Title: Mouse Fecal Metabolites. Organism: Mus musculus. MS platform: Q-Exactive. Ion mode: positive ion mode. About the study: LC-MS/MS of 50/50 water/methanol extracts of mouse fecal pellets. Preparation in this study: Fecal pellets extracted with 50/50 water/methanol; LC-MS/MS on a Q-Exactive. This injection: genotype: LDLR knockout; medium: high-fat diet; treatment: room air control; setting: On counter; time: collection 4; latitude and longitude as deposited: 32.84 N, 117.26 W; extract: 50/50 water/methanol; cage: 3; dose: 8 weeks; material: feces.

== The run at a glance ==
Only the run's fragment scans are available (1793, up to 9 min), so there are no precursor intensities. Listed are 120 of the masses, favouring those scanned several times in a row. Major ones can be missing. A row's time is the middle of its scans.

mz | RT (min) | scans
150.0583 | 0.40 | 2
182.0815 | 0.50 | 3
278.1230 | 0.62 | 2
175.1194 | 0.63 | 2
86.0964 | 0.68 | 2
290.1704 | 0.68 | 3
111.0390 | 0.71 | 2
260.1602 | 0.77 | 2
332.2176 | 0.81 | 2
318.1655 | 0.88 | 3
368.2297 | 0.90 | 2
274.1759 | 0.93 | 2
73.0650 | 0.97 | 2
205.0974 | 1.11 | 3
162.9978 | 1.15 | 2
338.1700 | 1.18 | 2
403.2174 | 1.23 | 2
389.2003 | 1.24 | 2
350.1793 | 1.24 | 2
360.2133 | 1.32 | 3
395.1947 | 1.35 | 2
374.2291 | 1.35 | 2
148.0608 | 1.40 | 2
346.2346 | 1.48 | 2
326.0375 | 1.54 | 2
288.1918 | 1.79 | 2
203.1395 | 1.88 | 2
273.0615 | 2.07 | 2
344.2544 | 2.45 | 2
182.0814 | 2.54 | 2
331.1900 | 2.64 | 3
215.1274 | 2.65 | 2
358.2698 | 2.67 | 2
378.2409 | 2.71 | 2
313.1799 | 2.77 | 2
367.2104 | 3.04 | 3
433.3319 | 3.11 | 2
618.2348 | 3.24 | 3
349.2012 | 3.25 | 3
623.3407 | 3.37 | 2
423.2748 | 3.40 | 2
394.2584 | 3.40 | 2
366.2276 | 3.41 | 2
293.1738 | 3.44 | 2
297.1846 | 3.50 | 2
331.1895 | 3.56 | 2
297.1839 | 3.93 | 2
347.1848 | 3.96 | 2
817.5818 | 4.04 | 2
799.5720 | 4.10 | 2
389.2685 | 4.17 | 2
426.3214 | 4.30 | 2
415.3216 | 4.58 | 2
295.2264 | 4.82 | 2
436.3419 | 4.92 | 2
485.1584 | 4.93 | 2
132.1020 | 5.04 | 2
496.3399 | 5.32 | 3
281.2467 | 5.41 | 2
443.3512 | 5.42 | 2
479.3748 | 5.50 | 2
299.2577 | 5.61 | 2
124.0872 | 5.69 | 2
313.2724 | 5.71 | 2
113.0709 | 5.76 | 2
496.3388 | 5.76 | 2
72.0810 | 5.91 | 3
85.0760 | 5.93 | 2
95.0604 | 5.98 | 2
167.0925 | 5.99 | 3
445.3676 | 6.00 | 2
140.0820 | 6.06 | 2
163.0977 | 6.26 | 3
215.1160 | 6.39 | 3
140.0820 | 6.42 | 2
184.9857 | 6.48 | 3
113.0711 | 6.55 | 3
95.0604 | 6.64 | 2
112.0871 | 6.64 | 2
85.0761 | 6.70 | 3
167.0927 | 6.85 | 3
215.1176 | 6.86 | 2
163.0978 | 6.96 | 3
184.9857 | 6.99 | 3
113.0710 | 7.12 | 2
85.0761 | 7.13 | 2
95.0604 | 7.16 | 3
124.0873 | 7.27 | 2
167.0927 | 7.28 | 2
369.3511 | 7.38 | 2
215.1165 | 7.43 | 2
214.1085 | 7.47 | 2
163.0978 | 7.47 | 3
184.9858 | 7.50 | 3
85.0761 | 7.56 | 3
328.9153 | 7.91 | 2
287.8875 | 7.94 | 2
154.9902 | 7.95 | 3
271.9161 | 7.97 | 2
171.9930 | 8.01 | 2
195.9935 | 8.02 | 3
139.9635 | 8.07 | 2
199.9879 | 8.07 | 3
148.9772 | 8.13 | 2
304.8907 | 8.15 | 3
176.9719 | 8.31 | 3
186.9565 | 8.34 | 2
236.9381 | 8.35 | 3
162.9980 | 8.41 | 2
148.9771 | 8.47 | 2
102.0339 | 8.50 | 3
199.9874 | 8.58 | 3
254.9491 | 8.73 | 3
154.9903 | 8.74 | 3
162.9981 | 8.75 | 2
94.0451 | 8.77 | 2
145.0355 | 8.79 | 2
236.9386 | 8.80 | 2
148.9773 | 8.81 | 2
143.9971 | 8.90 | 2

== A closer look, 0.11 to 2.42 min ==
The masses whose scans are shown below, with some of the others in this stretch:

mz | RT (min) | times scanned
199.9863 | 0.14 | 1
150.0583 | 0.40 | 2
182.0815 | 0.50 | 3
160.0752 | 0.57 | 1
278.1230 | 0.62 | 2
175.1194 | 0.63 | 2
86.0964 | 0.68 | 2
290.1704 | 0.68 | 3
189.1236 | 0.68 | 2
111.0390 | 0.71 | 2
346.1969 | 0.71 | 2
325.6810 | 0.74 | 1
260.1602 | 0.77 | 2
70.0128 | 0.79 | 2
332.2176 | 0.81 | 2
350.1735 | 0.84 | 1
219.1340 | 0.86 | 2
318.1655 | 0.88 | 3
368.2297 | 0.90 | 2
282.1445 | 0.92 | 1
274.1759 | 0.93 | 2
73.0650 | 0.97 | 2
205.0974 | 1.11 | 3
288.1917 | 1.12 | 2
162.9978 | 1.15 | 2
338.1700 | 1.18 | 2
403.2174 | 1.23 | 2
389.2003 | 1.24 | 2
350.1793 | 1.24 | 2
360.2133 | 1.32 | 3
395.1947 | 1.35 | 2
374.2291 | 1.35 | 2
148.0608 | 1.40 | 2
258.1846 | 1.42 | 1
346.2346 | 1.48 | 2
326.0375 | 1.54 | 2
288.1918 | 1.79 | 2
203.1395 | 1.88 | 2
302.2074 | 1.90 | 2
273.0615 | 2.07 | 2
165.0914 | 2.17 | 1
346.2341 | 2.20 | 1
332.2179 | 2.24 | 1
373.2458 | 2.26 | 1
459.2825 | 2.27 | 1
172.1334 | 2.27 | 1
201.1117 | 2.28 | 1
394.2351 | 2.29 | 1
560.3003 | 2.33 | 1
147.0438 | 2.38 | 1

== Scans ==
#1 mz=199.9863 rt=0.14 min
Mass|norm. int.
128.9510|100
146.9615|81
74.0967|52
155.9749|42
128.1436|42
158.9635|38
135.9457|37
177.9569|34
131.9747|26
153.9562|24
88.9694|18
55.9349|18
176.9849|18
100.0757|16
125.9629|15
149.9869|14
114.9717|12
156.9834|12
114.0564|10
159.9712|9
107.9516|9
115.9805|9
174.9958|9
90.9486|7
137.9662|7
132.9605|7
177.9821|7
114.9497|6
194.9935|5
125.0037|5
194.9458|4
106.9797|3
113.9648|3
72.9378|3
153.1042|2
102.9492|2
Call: Likely inorganic or metal-containing ion. (p = 0.80)

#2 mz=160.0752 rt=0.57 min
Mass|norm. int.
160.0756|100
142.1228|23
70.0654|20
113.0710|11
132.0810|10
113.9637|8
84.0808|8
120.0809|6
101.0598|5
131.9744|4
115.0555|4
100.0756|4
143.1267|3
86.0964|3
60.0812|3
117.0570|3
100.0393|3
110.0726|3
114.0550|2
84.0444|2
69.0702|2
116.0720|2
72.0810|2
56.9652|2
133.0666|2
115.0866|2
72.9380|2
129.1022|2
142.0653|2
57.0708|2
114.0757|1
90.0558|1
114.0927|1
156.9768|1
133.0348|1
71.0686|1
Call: Best ion formula, uncertain: C10H10NO+.

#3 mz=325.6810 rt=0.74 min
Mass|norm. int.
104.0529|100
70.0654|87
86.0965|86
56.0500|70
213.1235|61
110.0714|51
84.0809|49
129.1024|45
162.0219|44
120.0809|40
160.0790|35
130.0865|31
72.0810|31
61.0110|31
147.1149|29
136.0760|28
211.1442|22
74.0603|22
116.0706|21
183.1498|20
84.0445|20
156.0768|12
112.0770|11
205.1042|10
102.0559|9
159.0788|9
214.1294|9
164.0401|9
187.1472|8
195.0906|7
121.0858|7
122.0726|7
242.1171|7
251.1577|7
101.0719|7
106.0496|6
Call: Fragments with one fitting formula: 120.0809 C8H10N+, 116.0706 C5H10NO2+, 106.0496 C3H8NO3+, 102.0559 C4H8NO2+, 101.0719 C4H9N2O+, 86.0965 C5H12N+, 84.0809 C5H10N+, 84.0445 C4H6NO+, 74.0603 C3H8NO+, 72.0810 C4H10N+, 70.0654 C4H8N+, 56.0500 C3H6N+. Possible markers: 120.0809 (phenylalanine immonium), 86.0965 (leucine or isoleucine immonium), 84.0809 (lysine or pipecolate immonium). Formula: undetermined. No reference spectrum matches.

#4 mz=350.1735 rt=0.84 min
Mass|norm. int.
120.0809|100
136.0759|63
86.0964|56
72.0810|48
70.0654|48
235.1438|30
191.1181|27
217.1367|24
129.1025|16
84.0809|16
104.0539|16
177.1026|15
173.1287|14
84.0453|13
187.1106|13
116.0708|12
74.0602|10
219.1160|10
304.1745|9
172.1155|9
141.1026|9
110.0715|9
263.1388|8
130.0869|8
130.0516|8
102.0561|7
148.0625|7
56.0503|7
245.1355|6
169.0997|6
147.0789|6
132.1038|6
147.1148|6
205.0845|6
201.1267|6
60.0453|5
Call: Fragments with one fitting formula: 141.1026 C7H13N2O+, 130.0869 C6H12NO2+, 120.0809 C8H10N+, 116.0708 C5H10NO2+, 86.0964 C5H12N+, 84.0809 C5H10N+, 84.0453 C4H6NO+, 74.0602 C3H8NO+, 72.0810 C4H10N+, 70.0654 C4H8N+, 60.0453 C2H6NO+, 56.0503 C3H6N+. Possible markers: 120.0809 (phenylalanine immonium), 86.0964 (leucine or isoleucine immonium), 84.0809 (lysine or pipecolate immonium). Formula candidates: C14H28N3O5S+ 0.11. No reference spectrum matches.

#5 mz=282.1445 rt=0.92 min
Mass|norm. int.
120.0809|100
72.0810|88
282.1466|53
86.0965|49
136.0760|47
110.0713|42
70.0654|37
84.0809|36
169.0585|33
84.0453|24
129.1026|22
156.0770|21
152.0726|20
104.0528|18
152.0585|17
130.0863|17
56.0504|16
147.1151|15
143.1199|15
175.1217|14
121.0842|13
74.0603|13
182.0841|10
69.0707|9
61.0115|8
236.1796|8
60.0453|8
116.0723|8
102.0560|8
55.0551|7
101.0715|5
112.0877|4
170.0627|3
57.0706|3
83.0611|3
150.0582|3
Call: Fragments with one fitting formula: 120.0809 C8H10N+, 102.0560 C4H8NO2+, 101.0715 C4H9N2O+, 86.0965 C5H12N+, 84.0809 C5H10N+, 84.0453 C4H6NO+, 74.0603 C3H8NO+, 72.0810 C4H10N+, 70.0654 C4H8N+, 69.0707 C5H9+, 60.0453 C2H6NO+, 56.0504 C3H6N+, 55.0551 C4H7+. Possible markers: 120.0809 (phenylalanine immonium), 86.0965 (leucine or isoleucine immonium), 84.0809 (lysine or pipecolate immonium). Formula candidates: C13H20N3O4+ 0.18. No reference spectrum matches.

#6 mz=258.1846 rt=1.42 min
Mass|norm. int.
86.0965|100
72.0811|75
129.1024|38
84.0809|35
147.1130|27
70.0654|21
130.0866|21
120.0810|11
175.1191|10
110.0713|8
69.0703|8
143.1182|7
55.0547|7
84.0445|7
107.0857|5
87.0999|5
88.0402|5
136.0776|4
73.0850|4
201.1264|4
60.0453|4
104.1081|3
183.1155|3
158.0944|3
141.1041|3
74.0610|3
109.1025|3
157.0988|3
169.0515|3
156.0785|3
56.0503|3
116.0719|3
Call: Fragments with one fitting formula: 120.0810 C8H10N+, 107.0857 C8H11+, 86.0965 C5H12N+, 84.0809 C5H10N+, 84.0445 C4H6NO+, 72.0811 C4H10N+, 70.0654 C4H8N+, 69.0703 C5H9+, 55.0547 C4H7+. Possible markers: 86.0965 (leucine or isoleucine immonium), 84.0809 (lysine or pipecolate immonium), 70.0654 (proline immonium). Formula: undetermined. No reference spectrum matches.

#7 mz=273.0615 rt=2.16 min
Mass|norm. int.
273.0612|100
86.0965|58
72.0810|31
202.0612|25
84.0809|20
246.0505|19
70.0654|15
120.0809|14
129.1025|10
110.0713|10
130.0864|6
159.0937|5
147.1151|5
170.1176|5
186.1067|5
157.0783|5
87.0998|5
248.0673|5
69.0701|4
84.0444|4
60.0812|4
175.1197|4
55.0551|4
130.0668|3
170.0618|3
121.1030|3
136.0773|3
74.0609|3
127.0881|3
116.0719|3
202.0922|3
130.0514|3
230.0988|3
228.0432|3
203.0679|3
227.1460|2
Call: Best ion formula, uncertain: C12H9N4O4+. This scan alone may not settle the call.

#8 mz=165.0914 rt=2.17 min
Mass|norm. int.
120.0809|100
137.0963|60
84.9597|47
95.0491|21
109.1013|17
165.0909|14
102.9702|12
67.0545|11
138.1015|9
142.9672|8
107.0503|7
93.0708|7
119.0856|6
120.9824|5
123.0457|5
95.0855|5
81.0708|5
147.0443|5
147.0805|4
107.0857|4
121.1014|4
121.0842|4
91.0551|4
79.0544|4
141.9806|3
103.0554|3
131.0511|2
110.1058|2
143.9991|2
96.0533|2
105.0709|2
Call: Neutral losses: CO to 137.0963. Fragments with one fitting formula: 120.0809 C8H10N+, 119.0856 C9H11+, 109.1013 C8H13+, 95.0855 C7H11+, 93.0708 C7H9+, 81.0708 C6H9+, 67.0545 C5H7+. Possible markers: 120.0809 (phenylalanine immonium). Formula: undetermined. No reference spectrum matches.

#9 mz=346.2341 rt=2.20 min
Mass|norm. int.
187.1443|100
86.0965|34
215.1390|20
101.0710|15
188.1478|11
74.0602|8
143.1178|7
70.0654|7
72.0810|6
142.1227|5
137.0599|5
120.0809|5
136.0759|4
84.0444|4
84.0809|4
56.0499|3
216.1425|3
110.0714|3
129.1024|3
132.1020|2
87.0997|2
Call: C16H32N3O5+; most likely C16H31N3O5 as [M+H]+. No structure assigned. (p = 0.97). Likely class: Polypeptides.
Assigned peaks:
  215.1390 = C10H19N2O3+
  187.1443 = C9H19N2O2+
  143.1178 = C7H15N2O+
  142.1227 = C8H16NO+
  137.0599 = C8H9O2+
  136.0759 = C8H10NO+
  120.0809 = C8H10N+
  101.0710 = C4H9N2O+
  86.0965 = C5H12N+
  74.0602 = C3H8NO+
  72.0810 = C4H10N+
  70.0654 = C4H8N+
Ranked candidates for C16H31N3O5 [M+H]+:
  Thr-Ile-Ile, CCC(C)C(NC(=O)C(NC(=O)C(N)C(C)O)C(C)CC)C(=O)O (0.13)
  Thr-Ile-Leu, CCC(C)C(NC(=O)C(N)C(C)O)C(=O)NC(CC(C)C)C(=O)O (0.07)
  Thr-Leu-Ile, CCC(C)C(NC(=O)C(CC(C)C)NC(=O)C(N)C(C)O)C(=O)O (0.05)
  none of these (0.75)

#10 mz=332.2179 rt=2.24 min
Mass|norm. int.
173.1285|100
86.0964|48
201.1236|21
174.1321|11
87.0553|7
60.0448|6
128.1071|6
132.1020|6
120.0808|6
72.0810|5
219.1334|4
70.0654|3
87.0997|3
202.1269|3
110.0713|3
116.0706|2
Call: C15H30N3O5+; most likely C15H29N3O5 as [M+H]+. No structure assigned. (p = 0.98). Likely class: Carboxylic acids and derivatives.
Assigned peaks:
  219.1334 = C9H19N2O4+
  201.1236 = C9H17N2O3+
  173.1285 = C8H17N2O2+
  132.1020 = C6H14NO2+
  128.1071 = C7H14NO+
  120.0808 = C8H10N+
  87.0553 = C3H7N2O+
  86.0964 = C5H12N+
  72.0810 = C4H10N+
  60.0448 = C2H6NO+
Ranked candidates for C15H29N3O5 [M+H]+:
  Ser-Ile-Ile, CCC(C)C(NC(=O)C(NC(=O)C(N)CO)C(C)CC)C(=O)O (0.16)
  Ser-Ile-Leu, CCC(C)C(NC(=O)C(N)CO)C(=O)NC(CC(C)C)C(=O)O (0.10)
  Ser-Leu-Leu, CC(C)CC(NC(=O)C(CC(C)C)NC(=O)C(N)CO)C(=O)O (0.04)
  Ser-Leu-Ile, CCC(C)C(NC(=O)C(CC(C)C)NC(=O)C(N)CO)C(=O)O (0.04)
  none of these (0.66)

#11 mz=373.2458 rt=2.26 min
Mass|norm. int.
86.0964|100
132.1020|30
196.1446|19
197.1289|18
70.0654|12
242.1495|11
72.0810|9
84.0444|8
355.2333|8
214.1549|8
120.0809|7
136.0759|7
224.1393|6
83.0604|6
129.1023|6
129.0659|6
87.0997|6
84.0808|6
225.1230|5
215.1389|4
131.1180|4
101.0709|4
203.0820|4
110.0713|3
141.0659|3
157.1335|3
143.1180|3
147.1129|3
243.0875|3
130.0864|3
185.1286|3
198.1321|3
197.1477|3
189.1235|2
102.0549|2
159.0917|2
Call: Tentatively Gln-Leu-Ile, CCC(C)C(NC(=O)C(CC(C)C)NC(=O)C(N)CCC(N)=O)C(=O)O or a related isomer (C17H32N4O5, [M+H]+). (p = 0.51). Likely class: Carboxylic acids and derivatives.
Assigned peaks:
  355.2333 = C17H31N4O4+ loss of H2O
  242.1495 = C11H20N3O3+
  225.1230 = C11H17N2O3+
  224.1393 = C11H18N3O2+
  215.1389 = C10H19N2O3+
  214.1549 = C10H20N3O2+
  197.1289 = C10H17N2O2+
  196.1446 = C10H18N3O+
  136.0759 = C8H10NO+
  132.1020 = C6H14NO2+
  131.1180 = C6H15N2O+
  129.1023 = C6H13N2O+
  129.0659 = C5H9N2O2+
  120.0809 = C8H10N+
  86.0964 = C5H12N+
  84.0808 = C5H10N+
  84.0444 = C4H6NO+
  83.0604 = C4H7N2+
  72.0810 = C4H10N+
  70.0654 = C4H8N+

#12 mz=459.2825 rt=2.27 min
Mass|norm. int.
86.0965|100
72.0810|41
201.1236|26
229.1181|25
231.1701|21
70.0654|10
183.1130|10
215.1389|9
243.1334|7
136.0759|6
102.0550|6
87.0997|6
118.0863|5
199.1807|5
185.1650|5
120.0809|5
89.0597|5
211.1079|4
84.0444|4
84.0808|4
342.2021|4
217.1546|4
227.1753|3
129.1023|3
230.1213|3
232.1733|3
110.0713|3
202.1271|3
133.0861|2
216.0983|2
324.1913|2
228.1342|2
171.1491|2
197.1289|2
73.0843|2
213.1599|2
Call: Best ion formula, uncertain: C21H39N4O7+. (p = 0.70).
Assigned peaks:
  243.1334 = C11H19N2O4+
  231.1701 = C11H23N2O3+
  229.1181 = C10H17N2O4+
  215.1389 = C10H19N2O3+
  201.1236 = C9H17N2O3+
  199.1807 = C11H23N2O+
  185.1650 = C10H21N2O+
  183.1130 = C9H15N2O2+
  136.0759 = C8H10NO+
  120.0809 = C8H10N+
  118.0863 = C5H12NO2+
  102.0550 = C4H8NO2+
  89.0597 = C4H9O2+
  86.0965 = C5H12N+
  72.0810 = C4H10N+
  70.0654 = C4H8N+

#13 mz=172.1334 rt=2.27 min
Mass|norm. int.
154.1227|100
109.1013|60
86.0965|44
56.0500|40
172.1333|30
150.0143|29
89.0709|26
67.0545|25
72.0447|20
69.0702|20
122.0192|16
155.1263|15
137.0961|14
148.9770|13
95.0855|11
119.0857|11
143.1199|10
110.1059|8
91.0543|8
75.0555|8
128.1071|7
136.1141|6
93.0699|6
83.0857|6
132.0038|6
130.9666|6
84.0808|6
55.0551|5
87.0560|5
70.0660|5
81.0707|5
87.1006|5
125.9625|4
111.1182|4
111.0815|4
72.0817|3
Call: C9H18NO2+; most likely C9H17NO2 as [M+H]+. No structure assigned. (p = 0.79).
Assigned peaks:
  172.1333 = C9H18NO2+ precursor
  154.1227 = C9H16NO+ loss of H2O
  137.0961 = C9H13O+ loss of H2O + NH3
  128.1071 = C7H14NO+ loss of C2H4O
  119.0857 = C9H11+ loss of 2 H2O + NH3
  109.1013 = C8H13+ loss of CH5NO2
  95.0855 = C7H11+ loss of C2H7NO2
  93.0699 = C7H9+
  91.0543 = C7H7+
  86.0965 = C5H12N+ loss of C4H6O2
  84.0808 = C5H10N+ loss of C4H8O2
  83.0857 = C6H11+ loss of C3H7NO2
  81.0707 = C6H9+ loss of C3H9NO2
  72.0447 = C3H6NO+
  70.0660 = C4H8N+
  69.0702 = C5H9+
  67.0545 = C5H7+
  56.0500 = C3H6N+
  55.0551 = C4H7+
Ranked candidates for C9H17NO2 [M+H]+:
  gabapentin, NCC1(CC(=O)O)CCCCC1 (0.34)
  none of these (0.66)

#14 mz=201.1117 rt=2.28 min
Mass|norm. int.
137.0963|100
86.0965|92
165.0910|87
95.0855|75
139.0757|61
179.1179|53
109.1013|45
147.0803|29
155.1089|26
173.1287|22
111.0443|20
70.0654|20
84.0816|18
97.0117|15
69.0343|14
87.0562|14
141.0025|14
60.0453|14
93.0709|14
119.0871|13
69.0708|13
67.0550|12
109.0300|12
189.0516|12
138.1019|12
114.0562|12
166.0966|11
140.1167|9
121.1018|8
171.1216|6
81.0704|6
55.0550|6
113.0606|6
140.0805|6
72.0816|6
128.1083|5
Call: Neutral losses: 2 H2O to 165.0910, 3 H2O to 147.0803, CH2O2 + H2O to 137.0963, C5H8O4 to 69.0708. Fragments with one fitting formula: 121.1018 C9H13+, 113.0606 C6H9O2+, 109.1013 C8H13+, 95.0855 C7H11+, 93.0709 C7H9+, 84.0816 C5H10N+, 81.0704 C6H9+, 72.0816 C4H10N+, 70.0654 C4H8N+, 69.0708 C5H9+, 69.0343 C4H5O+, 67.0550 C5H7+, 55.0550 C4H7+. Possible markers: 84.0816 (lysine or pipecolate immonium), 70.0654 (proline immonium). Formula: undetermined. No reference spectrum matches.

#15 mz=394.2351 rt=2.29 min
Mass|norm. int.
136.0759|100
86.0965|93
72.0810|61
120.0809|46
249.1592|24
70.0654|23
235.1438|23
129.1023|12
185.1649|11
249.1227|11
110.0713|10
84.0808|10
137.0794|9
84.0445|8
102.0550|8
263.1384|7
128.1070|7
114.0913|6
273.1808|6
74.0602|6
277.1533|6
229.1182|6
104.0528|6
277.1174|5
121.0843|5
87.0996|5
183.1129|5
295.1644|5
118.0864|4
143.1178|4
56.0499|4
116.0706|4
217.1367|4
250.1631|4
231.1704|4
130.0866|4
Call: C20H32N3O5+; most likely C20H31N3O5 as [M+H]+. No structure assigned. (p = 0.75).
Assigned peaks:
  295.1644 = C15H23N2O4+ loss of C5H9NO
  277.1533 = C15H21N2O3+
  277.1174 = C14H17N2O4+
  273.1808 = C13H25N2O4+
  263.1384 = C14H19N2O3+
  249.1592 = C14H21N2O2+
  249.1227 = C13H17N2O3+
  235.1438 = C13H19N2O2+
  229.1182 = C10H17N2O4+
  185.1649 = C10H21N2O+
  183.1129 = C9H15N2O2+
  143.1178 = C7H15N2O+
  136.0759 = C8H10NO+
  129.1023 = C6H13N2O+
  128.1070 = C7H14NO+
  120.0809 = C8H10N+
  118.0864 = C5H12NO2+
  116.0706 = C5H10NO2+
  114.0913 = C6H12NO+
  110.0713 = C5H8N3+
  102.0550 = C4H8NO2+
  86.0965 = C5H12N+
  84.0808 = C5H10N+
  84.0445 = C4H6NO+
  74.0602 = C3H8NO+
  72.0810 = C4H10N+
  70.0654 = C4H8N+
  56.0499 = C3H6N+

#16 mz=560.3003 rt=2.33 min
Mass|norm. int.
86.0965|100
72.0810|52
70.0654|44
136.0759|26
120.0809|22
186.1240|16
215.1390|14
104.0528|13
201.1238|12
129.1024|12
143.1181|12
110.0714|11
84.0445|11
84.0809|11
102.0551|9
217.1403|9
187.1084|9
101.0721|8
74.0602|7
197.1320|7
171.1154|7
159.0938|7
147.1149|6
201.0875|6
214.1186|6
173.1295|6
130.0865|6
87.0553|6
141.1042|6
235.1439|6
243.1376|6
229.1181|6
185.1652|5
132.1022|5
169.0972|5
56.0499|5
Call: Best ion formula, uncertain: C23H42N7O9+. The call may need more than this one scan. (p = 0.61).
Assigned peaks:
  243.1376 = C16H19O2+
  235.1439 = C13H19N2O2+
  229.1181 = C10H17N2O4+
  217.1403 = C7H17N6O2+
  215.1390 = C10H19N2O3+
  214.1186 = C9H16N3O3+
  201.1238 = C9H17N2O3+
  197.1320 = C15H17+
  187.1084 = C8H15N2O3+
  186.1240 = C8H16N3O2+
  185.1652 = C10H21N2O+
  173.1295 = C8H17N2O2+
  169.0972 = C8H13N2O2+
  143.1181 = C7H15N2O+
  136.0759 = C8H10NO+
  132.1022 = C6H14NO2+
  130.0865 = C6H12NO2+
  129.1024 = C6H13N2O+
  120.0809 = C8H10N+
  110.0714 = C5H8N3+
  102.0551 = C4H8NO2+
  87.0553 = C3H7N2O+
  86.0965 = C5H12N+
  84.0809 = C5H10N+
  84.0445 = C4H6NO+
  74.0602 = C3H8NO+
  72.0810 = C4H10N+
  70.0654 = C4H8N+
  56.0499 = C3H6N+

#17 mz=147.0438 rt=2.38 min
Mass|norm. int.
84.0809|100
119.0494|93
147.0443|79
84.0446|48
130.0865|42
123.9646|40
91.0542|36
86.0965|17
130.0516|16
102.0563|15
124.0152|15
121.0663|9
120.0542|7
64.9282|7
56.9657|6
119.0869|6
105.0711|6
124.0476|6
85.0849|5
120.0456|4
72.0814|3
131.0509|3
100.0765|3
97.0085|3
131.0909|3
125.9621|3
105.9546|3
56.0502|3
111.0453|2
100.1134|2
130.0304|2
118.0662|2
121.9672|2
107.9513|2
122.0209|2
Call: Neutral losses: CO to 119.0494. Fragments with one fitting formula: 91.0542 C7H7+, 84.0809 C5H10N+, 84.0446 C4H6NO+. Possible markers: 91.0542 (benzyl or tropylium), 84.0809 (lysine or pipecolate immonium), 84.0446 (glutamate or glutamine fragment). Formula: undetermined. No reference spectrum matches.

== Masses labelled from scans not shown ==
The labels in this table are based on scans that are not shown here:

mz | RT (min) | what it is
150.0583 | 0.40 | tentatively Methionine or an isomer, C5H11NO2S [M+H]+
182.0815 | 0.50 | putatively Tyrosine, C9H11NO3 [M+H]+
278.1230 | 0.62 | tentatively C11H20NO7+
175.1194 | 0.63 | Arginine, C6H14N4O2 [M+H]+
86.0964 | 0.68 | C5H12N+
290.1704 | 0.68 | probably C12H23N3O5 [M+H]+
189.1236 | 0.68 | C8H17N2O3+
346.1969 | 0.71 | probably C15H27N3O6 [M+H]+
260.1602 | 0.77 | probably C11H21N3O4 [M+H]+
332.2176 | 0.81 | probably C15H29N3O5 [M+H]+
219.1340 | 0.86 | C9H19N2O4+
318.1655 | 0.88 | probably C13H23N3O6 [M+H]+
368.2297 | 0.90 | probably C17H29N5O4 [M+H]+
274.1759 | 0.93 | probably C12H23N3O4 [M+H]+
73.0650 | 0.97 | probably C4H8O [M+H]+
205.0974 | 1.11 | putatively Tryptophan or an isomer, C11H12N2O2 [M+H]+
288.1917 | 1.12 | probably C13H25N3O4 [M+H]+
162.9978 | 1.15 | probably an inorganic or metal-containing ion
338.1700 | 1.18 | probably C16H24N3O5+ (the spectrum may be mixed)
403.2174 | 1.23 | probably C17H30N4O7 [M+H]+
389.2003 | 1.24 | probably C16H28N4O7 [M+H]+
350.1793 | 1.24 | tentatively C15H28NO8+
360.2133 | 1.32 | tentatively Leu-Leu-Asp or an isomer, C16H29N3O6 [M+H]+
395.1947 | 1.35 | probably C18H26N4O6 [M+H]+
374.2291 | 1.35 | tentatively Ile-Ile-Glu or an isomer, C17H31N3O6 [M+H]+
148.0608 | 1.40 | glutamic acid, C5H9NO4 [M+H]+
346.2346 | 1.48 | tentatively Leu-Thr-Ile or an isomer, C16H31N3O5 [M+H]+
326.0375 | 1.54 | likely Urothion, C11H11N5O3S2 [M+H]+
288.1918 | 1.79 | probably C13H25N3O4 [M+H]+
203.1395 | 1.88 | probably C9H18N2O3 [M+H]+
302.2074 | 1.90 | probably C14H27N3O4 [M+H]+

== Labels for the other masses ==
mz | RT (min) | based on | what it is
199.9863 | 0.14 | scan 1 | probably an inorganic or metal-containing ion
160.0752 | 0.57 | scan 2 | tentatively C10H10NO+
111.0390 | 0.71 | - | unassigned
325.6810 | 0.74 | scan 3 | unassigned
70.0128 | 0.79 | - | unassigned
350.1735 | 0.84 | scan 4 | unassigned
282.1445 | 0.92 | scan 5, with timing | probably [M+H-2H2O]+ of the molecule that gives 318.1655 (C13H23N3O6)
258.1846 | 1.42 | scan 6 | unassigned
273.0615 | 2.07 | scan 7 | tentatively C12H9N4O4+
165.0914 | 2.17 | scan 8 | unassigned
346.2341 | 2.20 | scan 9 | probably C16H31N3O5 [M+H]+
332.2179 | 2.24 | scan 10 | probably C15H29N3O5 [M+H]+
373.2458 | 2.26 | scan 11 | tentatively Gln-Leu-Ile or an isomer, C17H32N4O5 [M+H]+
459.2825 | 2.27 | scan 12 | tentatively C21H39N4O7+
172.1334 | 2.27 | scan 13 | probably C9H17NO2 [M+H]+
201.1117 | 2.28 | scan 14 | unassigned
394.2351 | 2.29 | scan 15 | probably C20H31N3O5 [M+H]+
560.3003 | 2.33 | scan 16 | tentatively C23H42N7O9+
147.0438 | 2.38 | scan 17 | unassigned

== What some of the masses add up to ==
- At 0.88 min, 2 masses probably come from one molecule, C13H23N3O6: 318.1655 [M+H]+ and 282.1445 [M+H-2H2O]+.